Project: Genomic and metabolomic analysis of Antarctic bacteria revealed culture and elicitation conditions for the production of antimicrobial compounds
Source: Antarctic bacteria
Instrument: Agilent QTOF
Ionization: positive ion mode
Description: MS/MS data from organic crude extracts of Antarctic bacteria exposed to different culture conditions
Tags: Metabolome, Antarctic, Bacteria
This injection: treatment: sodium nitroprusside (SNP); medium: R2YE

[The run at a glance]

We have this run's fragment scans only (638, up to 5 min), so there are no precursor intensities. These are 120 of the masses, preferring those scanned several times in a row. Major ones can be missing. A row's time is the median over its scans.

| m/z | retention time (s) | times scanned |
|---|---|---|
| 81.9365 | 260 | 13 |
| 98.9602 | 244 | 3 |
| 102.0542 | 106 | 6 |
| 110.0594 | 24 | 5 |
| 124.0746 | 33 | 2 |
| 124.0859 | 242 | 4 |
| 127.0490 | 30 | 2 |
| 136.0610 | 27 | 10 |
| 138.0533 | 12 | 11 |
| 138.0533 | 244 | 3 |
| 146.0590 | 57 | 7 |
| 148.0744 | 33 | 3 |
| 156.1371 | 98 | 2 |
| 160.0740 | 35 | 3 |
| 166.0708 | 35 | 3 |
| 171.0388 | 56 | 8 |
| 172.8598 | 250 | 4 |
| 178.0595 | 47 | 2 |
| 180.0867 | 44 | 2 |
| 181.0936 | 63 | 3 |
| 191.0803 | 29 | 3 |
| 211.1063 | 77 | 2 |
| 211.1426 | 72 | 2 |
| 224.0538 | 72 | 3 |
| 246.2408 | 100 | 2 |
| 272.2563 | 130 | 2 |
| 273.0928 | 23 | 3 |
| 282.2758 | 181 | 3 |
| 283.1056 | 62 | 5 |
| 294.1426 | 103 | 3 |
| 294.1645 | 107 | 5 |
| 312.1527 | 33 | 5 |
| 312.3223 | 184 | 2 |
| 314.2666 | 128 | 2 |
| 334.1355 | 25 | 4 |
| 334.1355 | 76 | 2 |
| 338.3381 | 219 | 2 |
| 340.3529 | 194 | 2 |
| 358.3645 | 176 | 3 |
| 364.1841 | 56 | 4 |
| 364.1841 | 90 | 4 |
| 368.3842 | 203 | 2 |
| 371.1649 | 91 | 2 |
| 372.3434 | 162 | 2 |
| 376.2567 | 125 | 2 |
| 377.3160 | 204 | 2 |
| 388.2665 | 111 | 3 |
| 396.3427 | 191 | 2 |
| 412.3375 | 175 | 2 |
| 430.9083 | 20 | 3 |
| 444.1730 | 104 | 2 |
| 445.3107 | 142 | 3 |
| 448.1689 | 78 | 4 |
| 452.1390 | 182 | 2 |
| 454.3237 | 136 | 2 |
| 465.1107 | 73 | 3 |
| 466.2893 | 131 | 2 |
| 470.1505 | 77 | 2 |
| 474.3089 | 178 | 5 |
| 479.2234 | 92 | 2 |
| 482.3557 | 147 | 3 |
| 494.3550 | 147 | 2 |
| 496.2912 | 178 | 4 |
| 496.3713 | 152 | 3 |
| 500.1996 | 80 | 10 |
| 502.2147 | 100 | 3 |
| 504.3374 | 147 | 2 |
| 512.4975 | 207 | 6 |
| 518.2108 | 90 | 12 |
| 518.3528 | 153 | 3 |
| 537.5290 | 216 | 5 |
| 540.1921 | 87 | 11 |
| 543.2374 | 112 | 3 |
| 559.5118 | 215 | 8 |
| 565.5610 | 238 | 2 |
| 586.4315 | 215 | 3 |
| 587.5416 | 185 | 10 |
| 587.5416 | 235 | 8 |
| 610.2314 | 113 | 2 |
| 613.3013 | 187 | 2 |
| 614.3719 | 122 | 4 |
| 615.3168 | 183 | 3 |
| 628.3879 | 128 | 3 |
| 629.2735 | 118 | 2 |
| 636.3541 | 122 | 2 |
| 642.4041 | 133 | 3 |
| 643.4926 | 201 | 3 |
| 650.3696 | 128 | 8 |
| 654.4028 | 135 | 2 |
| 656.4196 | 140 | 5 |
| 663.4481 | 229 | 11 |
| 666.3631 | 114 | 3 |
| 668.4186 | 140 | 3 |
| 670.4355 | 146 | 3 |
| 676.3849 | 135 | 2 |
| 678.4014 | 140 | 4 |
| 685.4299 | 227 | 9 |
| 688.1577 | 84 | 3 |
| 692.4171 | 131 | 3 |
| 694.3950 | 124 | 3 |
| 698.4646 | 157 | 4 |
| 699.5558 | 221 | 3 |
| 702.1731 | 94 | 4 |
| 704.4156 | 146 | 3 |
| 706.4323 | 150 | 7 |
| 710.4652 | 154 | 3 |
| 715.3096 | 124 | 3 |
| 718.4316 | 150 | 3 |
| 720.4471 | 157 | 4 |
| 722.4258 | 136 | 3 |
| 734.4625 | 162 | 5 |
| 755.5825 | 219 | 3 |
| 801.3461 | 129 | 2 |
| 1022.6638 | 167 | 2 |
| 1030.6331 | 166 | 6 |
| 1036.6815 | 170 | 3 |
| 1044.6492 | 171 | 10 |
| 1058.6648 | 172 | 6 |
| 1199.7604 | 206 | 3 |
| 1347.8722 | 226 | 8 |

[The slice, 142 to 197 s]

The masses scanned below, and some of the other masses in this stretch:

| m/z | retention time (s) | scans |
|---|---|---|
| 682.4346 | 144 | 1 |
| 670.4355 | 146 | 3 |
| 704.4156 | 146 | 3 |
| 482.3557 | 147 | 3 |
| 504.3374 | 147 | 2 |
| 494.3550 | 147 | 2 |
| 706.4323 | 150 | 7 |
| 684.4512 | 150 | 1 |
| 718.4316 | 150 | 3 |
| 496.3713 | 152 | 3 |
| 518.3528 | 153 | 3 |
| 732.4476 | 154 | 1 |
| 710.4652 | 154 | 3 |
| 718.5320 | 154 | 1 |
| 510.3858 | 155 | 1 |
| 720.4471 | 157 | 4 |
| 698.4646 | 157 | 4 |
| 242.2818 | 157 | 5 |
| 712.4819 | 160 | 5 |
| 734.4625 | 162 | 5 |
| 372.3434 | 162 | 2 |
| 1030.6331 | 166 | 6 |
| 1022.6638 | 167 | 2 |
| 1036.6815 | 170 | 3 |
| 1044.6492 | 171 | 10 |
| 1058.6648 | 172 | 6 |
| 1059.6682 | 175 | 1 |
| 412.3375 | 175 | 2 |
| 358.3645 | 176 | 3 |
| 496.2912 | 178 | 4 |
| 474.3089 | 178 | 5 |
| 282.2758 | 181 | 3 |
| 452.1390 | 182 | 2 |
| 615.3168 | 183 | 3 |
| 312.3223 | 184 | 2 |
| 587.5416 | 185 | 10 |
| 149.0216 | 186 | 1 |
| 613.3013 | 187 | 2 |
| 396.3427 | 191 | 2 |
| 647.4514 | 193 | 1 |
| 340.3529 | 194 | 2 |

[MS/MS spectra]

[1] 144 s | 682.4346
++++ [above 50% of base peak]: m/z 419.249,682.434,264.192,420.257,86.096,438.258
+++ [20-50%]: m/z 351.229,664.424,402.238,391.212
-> Tentative composition C34H60N5O9+. This scan alone may not settle the call.
Ranked candidates for C34H59N5O9 [M+H]+:
Stephensiolide H, CCCCCCCC=CCCCC(=O)NC1C(=O)NC(CO)C(=O)NC(CO)C(=O)NC(C(C)C)C(=O)NC(C(C)CC)C(=O)OC1C (27%)
none of these (73%)
Fragment ions:
86.096 C5H12N+
264.192 C11H26N3O4+
391.212 C22H31O6+
402.238 C22H32N3O4+
664.424 C34H58N5O8+ loss of H2O
682.434 C34H60N5O9+ (precursor)

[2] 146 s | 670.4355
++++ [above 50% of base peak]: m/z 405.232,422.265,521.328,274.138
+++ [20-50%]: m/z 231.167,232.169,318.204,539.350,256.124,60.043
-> C33H60N5O9+; most likely C33H59N5O9 as [M+H]+. No structure assigned.
Ranked candidates for C33H59N5O9 [M+H]+:
Stephensiolide I, CCCCCCCCCCCC(=O)NC1C(=O)NC(CO)C(=O)NC(CO)C(=O)NC(C(C)C)C(=O)NC(C(C)CC)C(=O)OC1C (43%)
none of these (57%)
Fragment ions:
232.169 C15H22NO+
256.124 C6H18N5O6+
274.138 C11H20N3O5+
405.232 C17H33N4O7+
422.265 C22H36N3O5+
521.328 C27H45N4O6+
539.350 C32H47N2O5+

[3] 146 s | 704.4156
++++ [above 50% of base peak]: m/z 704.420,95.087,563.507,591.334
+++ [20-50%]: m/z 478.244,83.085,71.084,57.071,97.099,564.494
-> Tentative composition C34H59N5NaO9+. This ion alone may not settle the call.
Fragment ions:
57.071 C4H9+
71.084 C5H11+
83.085 C6H11+
95.087 C7H11+
97.099 C7H13+
704.420 C34H59N5NaO9+ (precursor)

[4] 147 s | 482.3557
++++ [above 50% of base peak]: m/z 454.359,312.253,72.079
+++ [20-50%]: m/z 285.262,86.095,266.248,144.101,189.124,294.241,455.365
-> C26H48N3O5+; most likely C26H47N3O5 as [M+H]+. No structure assigned. This scan alone may not settle the call.
Fragment ions:
72.079 C4H10N+
86.095 C5H12N+
144.101 C7H14NO2+
189.124 C8H17N2O3+
266.248 C17H32NO+
312.253 C18H34NO3+
454.359 C25H48N3O4+ loss of CO

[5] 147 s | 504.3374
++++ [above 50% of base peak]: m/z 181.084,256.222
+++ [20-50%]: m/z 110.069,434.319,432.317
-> Appears at about the same time as scan 4, and together they fit one molecule, C26H47N3O5, as [M+H]+ there and [M+Na]+ here. So this ion is probably C26H47N3NaO5+.
Fragment ions:
110.069 C3H9N3Na+
434.319 C24H45NNaO4+ loss of C2H2N2O

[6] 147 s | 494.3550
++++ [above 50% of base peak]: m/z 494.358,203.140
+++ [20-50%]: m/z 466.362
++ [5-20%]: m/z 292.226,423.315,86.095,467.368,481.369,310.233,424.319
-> C27H48N3O5+; most likely C27H47N3O5 as [M+H]+. No structure assigned. This scan alone may not settle the call.
Fragment ions:
86.095 C5H12N+
292.226 C18H30NO2+
310.233 C13H32N3O5+
424.319 C23H42N3O4+ loss of C4H6O
466.362 C26H48N3O4+ loss of CO
494.358 C27H48N3O5+ (precursor)

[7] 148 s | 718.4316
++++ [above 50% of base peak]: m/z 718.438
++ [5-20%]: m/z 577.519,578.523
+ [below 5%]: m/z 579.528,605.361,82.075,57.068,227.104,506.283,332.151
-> Tentative composition C35H61N5NaO9+. This ion alone may not settle the call.

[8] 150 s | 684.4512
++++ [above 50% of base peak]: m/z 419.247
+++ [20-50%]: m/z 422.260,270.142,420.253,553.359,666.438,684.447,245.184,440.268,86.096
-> Tentative composition C34H62N5O9+. Likely class: Peptidomimetics.
Ranked candidates for C34H61N5O9 [M+H]+:
Stephensiolide K, CCCCCCCCCCCC(=O)NC1C(=O)NC(CO)C(=O)NC(CO)C(=O)NC(C(C)CC)C(=O)NC(C(C)CC)C(=O)OC1C (31%)
CCCCCCCCC1OC(=O)CN=C(O)C(C(C)O)N=C(O)C(CO)N=C(O)C(C(C)CC)N=C(O)C(CC(C)C)N(C)C(=O)C1C (19%)
CCCCCCCC1OC(=O)C(C(C)CC)NC(=O)C(CC(C)C)NC(=O)C(C(C)O)NC(=O)C(CO)NC(=O)C(CC(C)C)NC1=O (4%)
none of these (46%)
Fragment ions:
86.096 C5H12N+
419.247 C18H35N4O7+
440.268 C17H38N5O8+
666.438 C34H60N5O8+ loss of H2O
684.447 C34H62N5O9+ (precursor)

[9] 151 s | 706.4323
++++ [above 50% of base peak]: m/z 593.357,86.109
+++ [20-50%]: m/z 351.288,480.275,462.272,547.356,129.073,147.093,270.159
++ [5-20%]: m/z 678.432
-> C34H61N5NaO9+; most likely C34H61N5O9 as [M+Na]+. No structure assigned. Likely class: Peptidomimetics. This scan alone may not settle the call.
Ranked candidates for C34H61N5O9 [M+Na]+:
Stephensiolide K, CCCCCCCCCCCC(=O)NC1C(=O)NC(CO)C(=O)NC(CO)C(=O)NC(C(C)CC)C(=O)NC(C(C)CC)C(=O)OC1C (17%)
CCCCCCC1CC(=O)NC(CC(C)C)C(=O)NC(CO)C(=O)NC(C(C)O)C(=O)NC(CC(C)C)C(=O)NC(C(C)CC)C(=O)O1 (in silico) (3%)
none of these (80%)
Fragment ions:
147.093 C9H11N2+

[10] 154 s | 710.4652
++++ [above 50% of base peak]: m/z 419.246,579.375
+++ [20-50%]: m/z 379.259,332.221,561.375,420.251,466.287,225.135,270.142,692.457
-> Losses from the precursor: H2O to 692.457. No formula scored well. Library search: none.

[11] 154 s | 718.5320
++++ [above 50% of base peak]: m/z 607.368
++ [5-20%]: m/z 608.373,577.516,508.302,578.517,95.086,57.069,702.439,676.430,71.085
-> Tentative composition C39H77NO8P+. Some main peaks are unassigned, so the spectrum may be mixed.

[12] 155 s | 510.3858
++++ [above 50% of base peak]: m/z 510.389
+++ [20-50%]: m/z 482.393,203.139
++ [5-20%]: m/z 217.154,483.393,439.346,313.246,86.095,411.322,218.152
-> Losses from the precursor: CO to 482.393. Low-mass fragments fit 86.095 C5H12N+. Often a marker: 86.095 (leucine or isoleucine immonium); isomers are possible. No formula scored well. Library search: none.

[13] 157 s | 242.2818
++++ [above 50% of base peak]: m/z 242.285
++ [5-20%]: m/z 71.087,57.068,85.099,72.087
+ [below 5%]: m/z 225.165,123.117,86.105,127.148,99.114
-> The ion is C16H36N+. This scan alone may not settle the call.

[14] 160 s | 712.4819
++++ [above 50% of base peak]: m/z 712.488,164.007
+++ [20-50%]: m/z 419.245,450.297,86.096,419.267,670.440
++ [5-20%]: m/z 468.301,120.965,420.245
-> C37H72NNaO8P+; most likely C37H72NO8P as [M+Na]+. No structure assigned. Likely class: Glycerophospholipids. This scan alone may not settle the call.
Fragment ions:
86.096 C5H12N+
164.007 C2H8NNaO4P+
419.267 C23H41NaO3P+
420.245 C18H40NNaO6P+
670.440 C34H66NNaO8P+ loss of C3H6
712.488 C37H72NNaO8P+ (precursor)

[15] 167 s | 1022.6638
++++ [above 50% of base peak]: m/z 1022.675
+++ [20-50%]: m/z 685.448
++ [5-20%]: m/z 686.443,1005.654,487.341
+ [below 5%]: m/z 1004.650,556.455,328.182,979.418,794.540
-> C52H92N7O13+; most likely C52H91N7O13 as [M+H]+. No structure assigned. Likely class: Peptidomimetics. This scan alone may not settle the call.
Ranked candidates for C52H91N7O13 [M+H]+:
Surfactin B, CC(C)CCCCCCCCC1CC(=O)NC(CCC(=O)O)C(=O)NC(CC(C)C)C(=O)NC(CC(C)C)C(=O)NC(C(C)C)C(=O)NC(CC(=O)O)C(=O)NC(CC(C)C)C(=O)NC(CC(C)C)C(=O)O1 (26%)
Surfactin, CCCCCCCCCCCC1CC(=O)NC(CCC(=O)O)C(=O)NC(CC(C)C)C(=O)NC(CC(C)C)C(=O)NC(C(C)C)C(=O)NC(CC(=O)O)C(=O)NC(CC(C)C)C(=O)NC(CC(C)C)C(=O)O1 (11%)
CCC(C)CCCCCCCC1CC(=O)NC(CCC(=O)O)C(=O)NC(CC(C)C)C(=O)NC(CC(C)C)C(=O)NC(C(C)C)C(=O)NC(CC(=O)O)C(=O)NC(CC(C)C)C(=O)NC(CC(C)C)C(=O)O1 (10%)
CCC(C)C1NC(=O)C(CC(C)C)NC(=O)C(CC(=O)O)NC(=O)C(C(C)C)NC(=O)C(CC(C)C)NC(=O)C(CC(C)C)NC(=O)C(CCC(=O)O)NC(=O)CC(CCCCCCCCC(C)C)OC1=O (7%)
none of these (46%)
Fragment ions:
1005.654 C52H89N6O13+ loss of NH3
1022.675 C52H92N7O13+ (precursor)

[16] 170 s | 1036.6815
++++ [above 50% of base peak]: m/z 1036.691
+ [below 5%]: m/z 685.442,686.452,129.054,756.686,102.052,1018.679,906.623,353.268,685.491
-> Tentative composition C53H94N7O13+. Likely class: Peptidomimetics.
Fragment ions:
129.054 C6H9O3+
1018.679 C53H92N7O12+ loss of H2O
1036.691 C53H94N7O13+ (precursor)

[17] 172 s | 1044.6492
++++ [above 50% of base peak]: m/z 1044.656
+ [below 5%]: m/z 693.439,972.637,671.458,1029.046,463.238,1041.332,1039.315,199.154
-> Comes out with scan 15, and the two masses fit one molecule, C52H91N7O13, as [M+H]+ there and [M+Na]+ here. [M+Na]+ of C52H91N7O13; probably Surfactin B, CC(C)CCCCCCCCC1CC(=O)NC(CCC(=O)O)C(=O)NC(CC(C)C)C(=O)NC(CC(C)C)C(=O)NC(C(C)C)C(=O)NC(CC(=O)O)C(=O)NC(CC(C)C)C(=O)NC(CC(C)C)C(=O)O1 or a near isomer. Likely class: Peptidomimetics. This scan alone may not settle the call.
Ranked candidates for C52H91N7O13 [M+Na]+:
Surfactin B, CC(C)CCCCCCCCC1CC(=O)NC(CCC(=O)O)C(=O)NC(CC(C)C)C(=O)NC(CC(C)C)C(=O)NC(C(C)C)C(=O)NC(CC(=O)O)C(=O)NC(CC(C)C)C(=O)NC(CC(C)C)C(=O)O1 (28%)
Surfactin, CCCCCCCCCCCC1CC(=O)NC(CCC(=O)O)C(=O)NC(CC(C)C)C(=O)NC(CC(C)C)C(=O)NC(C(C)C)C(=O)NC(CC(=O)O)C(=O)NC(CC(C)C)C(=O)NC(CC(C)C)C(=O)O1 (8%)
CCC(C)C1NC(=O)C(CC(C)C)NC(=O)C(CC(=O)O)NC(=O)C(C(C)C)NC(=O)C(CC(C)C)NC(=O)C(CC(C)C)NC(=O)C(CCC(=O)O)NC(=O)CC(CCCCCCCCC(C)C)OC1=O (7%)
CCC(C)CCCCCCCC1CC(=O)NC(CCC(=O)O)C(=O)NC(CC(C)C)C(=O)NC(CC(C)C)C(=O)NC(C(C)C)C(=O)NC(CC(=O)O)C(=O)NC(CC(C)C)C(=O)NC(CC(C)C)C(=O)O1 (6%)
none of these (51%)

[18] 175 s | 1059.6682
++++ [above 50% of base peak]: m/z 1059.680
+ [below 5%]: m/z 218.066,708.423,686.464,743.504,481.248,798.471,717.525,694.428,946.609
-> C53H93N7NaO13+; most likely C53H93N7O13 as [M+Na]+. No structure assigned. Likely class: Peptidomimetics. What was isolated is the M+1 isotope of that ion.

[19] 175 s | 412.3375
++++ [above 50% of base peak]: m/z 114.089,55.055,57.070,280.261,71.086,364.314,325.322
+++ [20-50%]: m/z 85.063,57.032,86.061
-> Low-mass fragments fit 86.061 C4H8NO+, 71.086 C5H11+, 57.070 C4H9+, 57.032 C3H5O+, 55.055 C4H7+. No formula scored well. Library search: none.

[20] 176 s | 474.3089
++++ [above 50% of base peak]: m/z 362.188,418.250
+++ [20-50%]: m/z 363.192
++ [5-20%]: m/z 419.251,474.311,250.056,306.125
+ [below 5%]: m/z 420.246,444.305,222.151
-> Tentative composition C28H45NO3P+.
Ranked candidates for C28H44NO3P [M+H]+:
CC(C)(C)c1ccc(OP(N)(=O)Oc2ccc(C(C)(C)C)cc2C(C)(C)C)c(C(C)(C)C)c1 (in silico) (13%)
none of these (87%)
Fragment ions:
306.125 C16H21NO3P+
362.188 C20H29NO3P+
418.250 C24H37NO3P+ loss of C4H8
474.311 C28H45NO3P+ (precursor)

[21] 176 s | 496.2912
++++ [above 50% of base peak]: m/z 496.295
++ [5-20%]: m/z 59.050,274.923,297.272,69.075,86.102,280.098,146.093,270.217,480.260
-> Tentative composition C28H44NNaO3P+. This ion alone may not settle the call.

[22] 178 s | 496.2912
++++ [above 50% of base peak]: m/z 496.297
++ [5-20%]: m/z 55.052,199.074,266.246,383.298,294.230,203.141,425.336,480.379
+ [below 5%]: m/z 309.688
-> Tentative composition C28H44NNaO3P+. This ion alone may not settle the call.

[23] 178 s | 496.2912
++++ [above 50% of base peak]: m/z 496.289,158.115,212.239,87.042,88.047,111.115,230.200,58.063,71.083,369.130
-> Tentative composition C28H44NNaO3P+. This ion alone may not settle the call.

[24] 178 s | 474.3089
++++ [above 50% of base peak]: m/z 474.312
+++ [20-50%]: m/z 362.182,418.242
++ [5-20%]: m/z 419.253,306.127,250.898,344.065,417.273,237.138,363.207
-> Tentative composition C28H45NO3P+. This scan alone may not settle the call.

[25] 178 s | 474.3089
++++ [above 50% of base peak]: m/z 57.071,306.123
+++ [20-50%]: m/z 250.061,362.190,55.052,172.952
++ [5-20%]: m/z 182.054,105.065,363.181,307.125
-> C28H45NO3P+; most likely C28H44NO3P as [M+H]+. No structure assigned. This scan alone may not settle the call.
Ranked candidates for C28H44NO3P [M+H]+:
CC(C)(C)c1ccc(OP(N)(=O)Oc2ccc(C(C)(C)C)cc2C(C)(C)C)c(C(C)(C)C)c1 (in silico) (13%)
none of these (87%)
Fragment ions:
57.071 C4H9+
250.061 C12H13NO3P+
306.123 C16H21NO3P+
362.190 C20H29NO3P+

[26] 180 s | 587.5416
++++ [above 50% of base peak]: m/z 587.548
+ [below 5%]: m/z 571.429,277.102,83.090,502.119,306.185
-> The ion is C36H72N2NaO2+. This ion alone may not settle the call.

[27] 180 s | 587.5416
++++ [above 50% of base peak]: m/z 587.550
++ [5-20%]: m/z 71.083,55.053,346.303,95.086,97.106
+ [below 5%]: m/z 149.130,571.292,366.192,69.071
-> Tentative composition C36H72N2NaO2+. This ion alone may not settle the call.

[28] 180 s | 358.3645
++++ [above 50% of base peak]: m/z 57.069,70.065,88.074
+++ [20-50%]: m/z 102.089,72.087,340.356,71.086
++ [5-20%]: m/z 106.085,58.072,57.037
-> Tentative composition C22H48NO2+. This scan alone may not settle the call.
Fragment ions:
57.069 C4H9+
70.065 C4H8N+
71.086 C5H11+
88.074 C4H10NO+
106.085 C4H12NO2+
340.356 C22H46NO+ loss of H2O

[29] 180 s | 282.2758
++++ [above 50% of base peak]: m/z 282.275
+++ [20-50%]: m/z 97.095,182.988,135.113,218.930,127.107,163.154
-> The ion is C18H36NO+. This scan alone may not settle the call.

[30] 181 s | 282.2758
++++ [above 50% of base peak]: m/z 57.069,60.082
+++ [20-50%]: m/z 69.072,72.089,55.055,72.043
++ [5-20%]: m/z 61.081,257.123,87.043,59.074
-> Tentative composition C18H36NO+. This scan alone may not settle the call.
Fragment ions:
55.055 C4H7+
57.069 C4H9+
60.082 C3H10N+
72.043 C3H6NO+

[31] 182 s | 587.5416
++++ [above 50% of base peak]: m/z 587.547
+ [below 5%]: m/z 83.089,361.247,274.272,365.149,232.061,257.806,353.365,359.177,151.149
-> The ion is C36H72N2NaO2+. This ion alone may not settle the call.

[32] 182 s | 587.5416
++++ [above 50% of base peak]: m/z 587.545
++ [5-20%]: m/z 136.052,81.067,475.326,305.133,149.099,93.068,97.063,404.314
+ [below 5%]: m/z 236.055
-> Tentative composition C36H72N2NaO2+. This ion alone may not settle the call.

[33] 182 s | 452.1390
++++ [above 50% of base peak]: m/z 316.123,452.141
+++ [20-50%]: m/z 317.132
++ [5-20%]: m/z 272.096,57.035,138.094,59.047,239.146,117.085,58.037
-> Low-mass fragments fit 59.047 C3H7O+, 57.035 C3H5O+. No formula scored well. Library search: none.

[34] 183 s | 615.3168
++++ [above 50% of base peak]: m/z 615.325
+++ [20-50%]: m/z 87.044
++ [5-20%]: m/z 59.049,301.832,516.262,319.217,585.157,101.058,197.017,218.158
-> Low-mass fragments fit 87.044 C4H7O2+, 59.049 C3H7O+. No formula scored well. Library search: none.

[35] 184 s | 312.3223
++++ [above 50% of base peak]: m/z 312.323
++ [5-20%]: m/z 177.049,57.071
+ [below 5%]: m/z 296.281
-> The ion is C20H42NO+. This scan alone may not settle the call.

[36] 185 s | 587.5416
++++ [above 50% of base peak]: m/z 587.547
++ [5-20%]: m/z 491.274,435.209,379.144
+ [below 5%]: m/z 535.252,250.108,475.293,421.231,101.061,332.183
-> The ion is C36H72N2NaO2+. This ion alone may not settle the call.

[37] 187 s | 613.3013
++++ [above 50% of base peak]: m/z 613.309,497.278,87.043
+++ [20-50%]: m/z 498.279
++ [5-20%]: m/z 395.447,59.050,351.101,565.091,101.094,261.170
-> Low-mass fragments fit 87.043 C4H7O2+, 59.050 C3H7O+. No formula scored well. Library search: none.

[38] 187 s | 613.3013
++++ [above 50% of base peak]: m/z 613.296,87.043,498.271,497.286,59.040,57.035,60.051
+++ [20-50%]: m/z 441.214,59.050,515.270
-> Low-mass fragments fit 87.043 C4H7O2+, 59.050 C3H7O+, 57.035 C3H5O+. No formula scored well. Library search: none.

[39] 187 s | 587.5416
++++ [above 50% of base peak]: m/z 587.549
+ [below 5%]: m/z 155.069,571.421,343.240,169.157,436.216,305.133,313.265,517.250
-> Tentative composition C36H72N2NaO2+. This ion alone may not settle the call.

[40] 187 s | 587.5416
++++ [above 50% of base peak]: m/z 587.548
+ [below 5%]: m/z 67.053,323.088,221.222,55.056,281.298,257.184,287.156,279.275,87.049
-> The ion is C36H72N2NaO2+. This ion alone may not settle the call.

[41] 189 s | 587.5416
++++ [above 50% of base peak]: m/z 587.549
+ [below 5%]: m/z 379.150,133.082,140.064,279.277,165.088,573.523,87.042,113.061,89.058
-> The ion is C36H72N2NaO2+. This ion alone may not settle the call.

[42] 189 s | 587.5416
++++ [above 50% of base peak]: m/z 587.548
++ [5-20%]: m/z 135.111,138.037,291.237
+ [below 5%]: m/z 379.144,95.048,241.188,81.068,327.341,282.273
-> The ion is C36H72N2NaO2+. This ion alone may not settle the call.

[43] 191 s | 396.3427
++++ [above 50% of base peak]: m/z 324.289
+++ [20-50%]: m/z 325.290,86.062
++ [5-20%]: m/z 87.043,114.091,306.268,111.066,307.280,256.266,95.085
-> Low-mass fragments fit 87.043 C4H7O2+. Ranked ion formulas (unconfirmed): C24H46NO3+ 0.29. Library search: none.

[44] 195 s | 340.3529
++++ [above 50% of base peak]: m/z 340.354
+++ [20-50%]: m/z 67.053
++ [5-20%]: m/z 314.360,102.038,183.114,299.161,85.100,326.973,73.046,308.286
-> The ion is C22H46NO+. This scan alone may not settle the call.

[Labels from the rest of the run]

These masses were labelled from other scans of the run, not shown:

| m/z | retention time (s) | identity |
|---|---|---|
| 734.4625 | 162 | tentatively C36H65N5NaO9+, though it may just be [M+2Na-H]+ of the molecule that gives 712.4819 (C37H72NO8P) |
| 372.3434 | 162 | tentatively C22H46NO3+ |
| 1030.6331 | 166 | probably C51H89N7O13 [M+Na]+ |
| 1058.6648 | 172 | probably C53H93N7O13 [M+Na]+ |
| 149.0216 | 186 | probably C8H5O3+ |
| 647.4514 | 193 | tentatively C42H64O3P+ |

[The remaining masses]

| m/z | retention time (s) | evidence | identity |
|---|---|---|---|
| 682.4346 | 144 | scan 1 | tentatively C34H60N5O9+ |
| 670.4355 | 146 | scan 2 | probably C33H59N5O9 [M+H]+ |
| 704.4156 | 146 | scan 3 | tentatively C34H59N5NaO9+ |
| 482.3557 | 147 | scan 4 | probably C26H47N3O5 [M+H]+ |
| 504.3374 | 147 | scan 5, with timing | probably [M+Na]+ of the molecule that gives 482.3557 (C26H47N3O5) |
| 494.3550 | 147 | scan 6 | probably C27H47N3O5 [M+H]+ |
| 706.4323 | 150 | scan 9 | probably C34H61N5O9 [M+Na]+ |
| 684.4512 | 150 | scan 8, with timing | probably [M+H]+ of the molecule that gives 706.4323 (C34H61N5O9) |
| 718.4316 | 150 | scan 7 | tentatively C35H61N5NaO9+ |
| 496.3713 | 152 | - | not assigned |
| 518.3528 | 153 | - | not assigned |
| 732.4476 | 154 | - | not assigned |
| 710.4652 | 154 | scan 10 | not assigned |
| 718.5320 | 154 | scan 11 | tentatively C39H77NO8P+ (the spectrum may be mixed) |
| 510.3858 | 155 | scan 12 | not assigned |
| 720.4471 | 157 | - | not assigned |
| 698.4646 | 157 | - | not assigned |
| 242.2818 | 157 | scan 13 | probably C16H36N+ |
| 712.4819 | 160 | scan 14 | probably C37H72NO8P [M+Na]+ |
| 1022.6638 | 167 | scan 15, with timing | probably [M+H]+ of the molecule that gives 1044.6492 (likely Surfactin B or an isomer) |
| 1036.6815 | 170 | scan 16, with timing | probably [M+H]+ of the molecule that gives 1058.6648 (C53H93N7O13) |
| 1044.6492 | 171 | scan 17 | likely Surfactin B or an isomer, C52H91N7O13 [M+Na]+ |
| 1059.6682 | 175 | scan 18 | perhaps an isotope peak of C53H93N7NaO13+ |
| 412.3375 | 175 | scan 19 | not assigned |
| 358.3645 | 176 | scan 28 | tentatively C22H48NO2+ |
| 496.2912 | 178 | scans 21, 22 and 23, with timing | probably [M+Na]+ of the molecule that gives 474.3089 (C28H44NO3P) |
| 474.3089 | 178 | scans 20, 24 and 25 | probably C28H44NO3P [M+H]+ |
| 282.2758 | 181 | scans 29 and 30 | probably C18H36NO+ |
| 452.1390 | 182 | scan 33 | not assigned |
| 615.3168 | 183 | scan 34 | not assigned |
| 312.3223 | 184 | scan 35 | probably C20H42NO+ |
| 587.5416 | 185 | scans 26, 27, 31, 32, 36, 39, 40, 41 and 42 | probably C36H72N2NaO2+ |
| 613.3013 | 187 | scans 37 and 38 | not assigned |
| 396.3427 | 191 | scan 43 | not assigned |
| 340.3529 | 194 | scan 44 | probably C22H46NO+ |

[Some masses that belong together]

- At 147 s, 2 masses probably come from one molecule, C26H47N3O5: 482.3557 [M+H]+ and 504.3374 [M+Na]+.
- At 150 s, 2 masses probably come from one molecule, C34H61N5O9: 706.4323 [M+Na]+ and 684.4512 [M+H]+.
- At 171 s, 2 masses probably come from one molecule, likely Surfactin B or an isomer (C52H91N7O13): 1044.6492 [M+Na]+ and 1022.6638 [M+H]+.
- At 172 s, 2 masses probably come from one molecule, C53H93N7O13: 1058.6648 [M+Na]+ and 1036.6815 [M+H]+.
- At 178 s, 2 masses probably come from one molecule, C28H44NO3P: 474.3089 [M+H]+ and 496.2912 [M+Na]+.